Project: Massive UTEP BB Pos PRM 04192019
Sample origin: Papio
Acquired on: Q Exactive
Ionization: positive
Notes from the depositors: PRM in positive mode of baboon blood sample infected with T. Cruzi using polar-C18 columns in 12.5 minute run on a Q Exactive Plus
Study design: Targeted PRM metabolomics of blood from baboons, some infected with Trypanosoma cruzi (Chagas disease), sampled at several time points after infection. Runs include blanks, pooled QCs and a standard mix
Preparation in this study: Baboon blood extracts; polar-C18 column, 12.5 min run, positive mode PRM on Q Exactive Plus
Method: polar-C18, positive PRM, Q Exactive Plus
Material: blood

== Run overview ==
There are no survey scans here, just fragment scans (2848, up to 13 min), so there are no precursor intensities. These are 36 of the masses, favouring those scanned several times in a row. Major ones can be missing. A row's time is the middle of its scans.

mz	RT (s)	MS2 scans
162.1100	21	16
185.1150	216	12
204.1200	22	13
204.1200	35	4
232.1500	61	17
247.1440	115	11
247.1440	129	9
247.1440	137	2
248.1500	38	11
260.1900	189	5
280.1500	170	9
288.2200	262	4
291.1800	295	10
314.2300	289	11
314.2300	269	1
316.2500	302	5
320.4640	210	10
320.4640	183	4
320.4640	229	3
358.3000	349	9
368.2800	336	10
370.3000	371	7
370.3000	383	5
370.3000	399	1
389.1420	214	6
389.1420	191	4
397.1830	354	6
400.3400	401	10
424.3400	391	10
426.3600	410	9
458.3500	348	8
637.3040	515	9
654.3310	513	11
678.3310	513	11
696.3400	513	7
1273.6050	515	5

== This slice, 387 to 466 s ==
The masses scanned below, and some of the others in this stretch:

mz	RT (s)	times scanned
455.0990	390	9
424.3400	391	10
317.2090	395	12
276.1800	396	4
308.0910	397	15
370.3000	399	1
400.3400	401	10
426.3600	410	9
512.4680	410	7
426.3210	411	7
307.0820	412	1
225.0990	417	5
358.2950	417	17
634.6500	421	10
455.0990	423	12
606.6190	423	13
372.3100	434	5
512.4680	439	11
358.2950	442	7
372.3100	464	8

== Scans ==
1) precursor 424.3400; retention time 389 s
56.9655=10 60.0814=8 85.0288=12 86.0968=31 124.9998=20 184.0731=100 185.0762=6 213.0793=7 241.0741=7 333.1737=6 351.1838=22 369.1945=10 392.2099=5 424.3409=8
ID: Small ions: 86.0968 C5H12N+, 85.0288 C4H5O2+, 60.0814 C3H10N+.

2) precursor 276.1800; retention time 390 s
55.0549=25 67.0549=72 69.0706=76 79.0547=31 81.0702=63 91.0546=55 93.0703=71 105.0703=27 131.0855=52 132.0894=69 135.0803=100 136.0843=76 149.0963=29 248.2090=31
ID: Ion formula probably C13H26NO5+. A better scan would help confirm this.
Assigned peaks:
- 149.0963: C10H13O+
- 135.0803: C9H11O+
- 131.0855: C10H11+
- 105.0703: C8H9+
- 93.0703: C7H9+
- 91.0546: C7H7+
- 81.0702: C6H9+ loss of C7H17NO5
- 79.0547: C6H7+
- 69.0706: C5H9+
- 67.0549: C5H7+
- 55.0549: C4H7+

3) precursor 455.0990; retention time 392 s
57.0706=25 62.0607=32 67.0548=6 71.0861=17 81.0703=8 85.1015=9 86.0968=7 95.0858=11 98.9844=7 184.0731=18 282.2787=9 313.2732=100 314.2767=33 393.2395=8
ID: Small ions: 95.0858 C7H11+, 86.0968 C5H12N+, 85.1015 C6H13+, 81.0703 C6H9+, 71.0861 C5H11+, 67.0548 C5H7+, 62.0607 C2H8NO+, 57.0706 C4H9+.

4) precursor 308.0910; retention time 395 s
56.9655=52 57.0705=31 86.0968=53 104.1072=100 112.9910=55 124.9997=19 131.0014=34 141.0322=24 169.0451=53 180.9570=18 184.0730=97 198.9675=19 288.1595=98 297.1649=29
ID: Small ions: 104.1072 C5H14NO+, 86.0968 C5H12N+, 57.0705 C4H9+. Often a marker: 104.1072 (choline); isomers are possible.

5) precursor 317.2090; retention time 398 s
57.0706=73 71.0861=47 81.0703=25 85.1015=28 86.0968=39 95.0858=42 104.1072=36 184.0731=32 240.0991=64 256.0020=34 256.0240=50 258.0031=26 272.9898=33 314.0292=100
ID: Small ions: 104.1072 C5H14NO+, 95.0858 C7H11+, 86.0968 C5H12N+, 85.1015 C6H13+, 81.0703 C6H9+, 71.0861 C5H11+, 57.0706 C4H9+. Often a marker: 104.1072 (choline); isomers are possible.

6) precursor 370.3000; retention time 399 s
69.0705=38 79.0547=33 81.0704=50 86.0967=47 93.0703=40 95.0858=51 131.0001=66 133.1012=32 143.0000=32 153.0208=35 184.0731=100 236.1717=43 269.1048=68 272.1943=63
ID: Small ions: 95.0858 C7H11+, 93.0703 C7H9+, 86.0967 C5H12N+, 81.0704 C6H9+, 79.0547 C6H7+, 69.0705 C5H9+.

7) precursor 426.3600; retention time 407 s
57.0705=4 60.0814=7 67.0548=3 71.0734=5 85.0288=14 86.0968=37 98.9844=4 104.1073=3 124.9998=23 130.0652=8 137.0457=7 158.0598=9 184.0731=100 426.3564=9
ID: Small ions: 86.0968 C5H12N+, 85.0288 C4H5O2+, 60.0814 C3H10N+.

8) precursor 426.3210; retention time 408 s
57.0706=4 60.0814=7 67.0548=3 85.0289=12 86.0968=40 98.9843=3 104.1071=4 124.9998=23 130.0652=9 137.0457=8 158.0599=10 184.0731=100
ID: Small ions: 86.0968 C5H12N+, 85.0289 C4H5O2+, 60.0814 C3H10N+.

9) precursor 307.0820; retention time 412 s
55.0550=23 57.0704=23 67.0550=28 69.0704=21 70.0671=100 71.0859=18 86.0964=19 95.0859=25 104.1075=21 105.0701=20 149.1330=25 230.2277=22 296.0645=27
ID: Small ions: 105.0701 C8H9+, 104.1075 C5H14NO+, 95.0859 C7H11+, 86.0964 C5H12N+, 71.0859 C5H11+, 69.0704 C5H9+, 67.0550 C5H7+, 57.0704 C4H9+, 55.0550 C4H7+. Often a marker: 104.1075 (choline), 86.0964 (leucine or isoleucine immonium); isomers are possible.

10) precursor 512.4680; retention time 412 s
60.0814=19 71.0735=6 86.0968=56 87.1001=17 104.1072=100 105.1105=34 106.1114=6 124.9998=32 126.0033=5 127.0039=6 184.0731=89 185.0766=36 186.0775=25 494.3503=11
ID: Small ions: 104.1072 C5H14NO+, 86.0968 C5H12N+, 60.0814 C3H10N+. Often a marker: 104.1072 (choline); isomers are possible.

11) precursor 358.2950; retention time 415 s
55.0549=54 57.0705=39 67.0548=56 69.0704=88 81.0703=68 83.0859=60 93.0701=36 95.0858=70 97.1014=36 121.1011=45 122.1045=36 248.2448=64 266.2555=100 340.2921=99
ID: Ion formula probably C20H40NO4+. A better scan would help confirm this.
Assigned peaks:
- 121.1011: C9H13+
- 97.1014: C7H13+
- 95.0858: C7H11+
- 93.0701: C7H9+
- 83.0859: C6H11+
- 81.0703: C6H9+
- 69.0704: C5H9+
- 67.0548: C5H7+
- 57.0705: C4H9+
- 55.0549: C4H7+

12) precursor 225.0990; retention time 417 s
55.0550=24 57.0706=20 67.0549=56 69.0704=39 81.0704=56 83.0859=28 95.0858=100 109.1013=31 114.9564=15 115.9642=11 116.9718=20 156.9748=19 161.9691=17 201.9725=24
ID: Likely inorganic or metal-containing ion. A better scan would help confirm this.

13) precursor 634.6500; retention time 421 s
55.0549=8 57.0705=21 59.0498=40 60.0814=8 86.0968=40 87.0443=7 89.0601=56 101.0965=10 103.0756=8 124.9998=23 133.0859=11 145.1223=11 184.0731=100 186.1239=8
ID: Small ions: 89.0601 C4H9O2+, 87.0443 C4H7O2+, 86.0968 C5H12N+, 60.0814 C3H10N+, 59.0498 C3H7O+, 57.0705 C4H9+, 55.0549 C4H7+. Often a marker: 89.0601 (polyethylene glycol unit); isomers are possible.

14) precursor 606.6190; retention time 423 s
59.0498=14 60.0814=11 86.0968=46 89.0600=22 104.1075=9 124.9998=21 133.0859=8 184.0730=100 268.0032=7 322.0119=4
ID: Small ions: 104.1075 C5H14NO+, 89.0600 C4H9O2+, 86.0968 C5H12N+, 60.0814 C3H10N+, 59.0498 C3H7O+. Often a marker: 89.0600 (polyethylene glycol unit); isomers are possible.

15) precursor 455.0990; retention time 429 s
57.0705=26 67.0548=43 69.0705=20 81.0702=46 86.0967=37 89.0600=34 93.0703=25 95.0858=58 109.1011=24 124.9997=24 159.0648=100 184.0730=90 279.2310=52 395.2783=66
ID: Small ions: 95.0858 C7H11+, 93.0703 C7H9+, 89.0600 C4H9O2+, 86.0967 C5H12N+, 81.0702 C6H9+, 69.0705 C5H9+, 67.0548 C5H7+, 57.0705 C4H9+. Often a marker: 89.0600 (polyethylene glycol unit); isomers are possible.

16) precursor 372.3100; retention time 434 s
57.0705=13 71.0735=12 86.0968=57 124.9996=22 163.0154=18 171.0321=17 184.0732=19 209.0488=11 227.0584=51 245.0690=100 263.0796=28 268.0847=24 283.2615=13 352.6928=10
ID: The ion is C21H42NO4+. A better scan would help confirm this. Much of the strong signal is not assigned to this ion.

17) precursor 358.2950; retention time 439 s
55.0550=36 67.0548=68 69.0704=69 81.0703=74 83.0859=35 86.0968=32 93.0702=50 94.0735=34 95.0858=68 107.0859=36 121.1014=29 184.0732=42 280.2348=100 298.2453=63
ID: Small ions: 121.1014 C9H13+, 107.0859 C8H11+, 95.0858 C7H11+, 93.0702 C7H9+, 86.0968 C5H12N+, 83.0859 C6H11+, 81.0703 C6H9+, 69.0704 C5H9+, 67.0548 C5H7+, 55.0550 C4H7+.

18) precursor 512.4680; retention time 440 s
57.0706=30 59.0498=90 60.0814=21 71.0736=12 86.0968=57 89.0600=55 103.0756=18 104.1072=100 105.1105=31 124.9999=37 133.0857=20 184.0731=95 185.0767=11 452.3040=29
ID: Small ions: 104.1072 C5H14NO+, 89.0600 C4H9O2+, 86.0968 C5H12N+, 60.0814 C3H10N+, 59.0498 C3H7O+, 57.0706 C4H9+. Often a marker: 104.1072 (choline), 89.0600 (polyethylene glycol unit); isomers are possible.

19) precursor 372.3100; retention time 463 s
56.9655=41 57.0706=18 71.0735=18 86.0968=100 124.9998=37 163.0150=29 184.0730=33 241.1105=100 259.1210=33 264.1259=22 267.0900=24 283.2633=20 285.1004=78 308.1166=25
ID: Small ions: 86.0968 C5H12N+, 57.0706 C4H9+.

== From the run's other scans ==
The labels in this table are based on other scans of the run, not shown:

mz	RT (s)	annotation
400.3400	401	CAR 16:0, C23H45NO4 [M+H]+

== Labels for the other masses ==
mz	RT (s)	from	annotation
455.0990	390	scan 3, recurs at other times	unlabelled (perhaps background, or a peak's tail)
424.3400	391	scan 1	unlabelled
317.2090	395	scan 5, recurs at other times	unlabelled (perhaps background, or a peak's tail)
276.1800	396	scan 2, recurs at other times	tentatively C13H26NO5+ (perhaps background, or a peak's tail)
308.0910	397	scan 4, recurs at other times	unlabelled (perhaps background, or a peak's tail)
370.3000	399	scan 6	unlabelled
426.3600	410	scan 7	unlabelled
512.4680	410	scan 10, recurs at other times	unlabelled (perhaps background, or a peak's tail)
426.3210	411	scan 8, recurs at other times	unlabelled (perhaps background, or a peak's tail)
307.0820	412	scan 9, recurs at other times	unlabelled (perhaps background, or a peak's tail)
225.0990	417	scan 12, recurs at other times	probably an inorganic or metal-containing ion (perhaps background, or a peak's tail)
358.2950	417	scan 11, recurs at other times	tentatively C20H40NO4+ (perhaps background, or a peak's tail)
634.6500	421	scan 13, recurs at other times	unlabelled (perhaps background, or a peak's tail)
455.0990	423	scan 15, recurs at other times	unlabelled (perhaps background, or a peak's tail)
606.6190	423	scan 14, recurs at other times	unlabelled (perhaps background, or a peak's tail)
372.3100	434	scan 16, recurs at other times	probably C21H42NO4+ (the spectrum may be mixed) (perhaps background, or a peak's tail)
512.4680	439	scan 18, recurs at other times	unlabelled (perhaps background, or a peak's tail)
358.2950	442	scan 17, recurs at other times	unlabelled (perhaps background, or a peak's tail)
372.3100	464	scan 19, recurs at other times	unlabelled (perhaps background, or a peak's tail)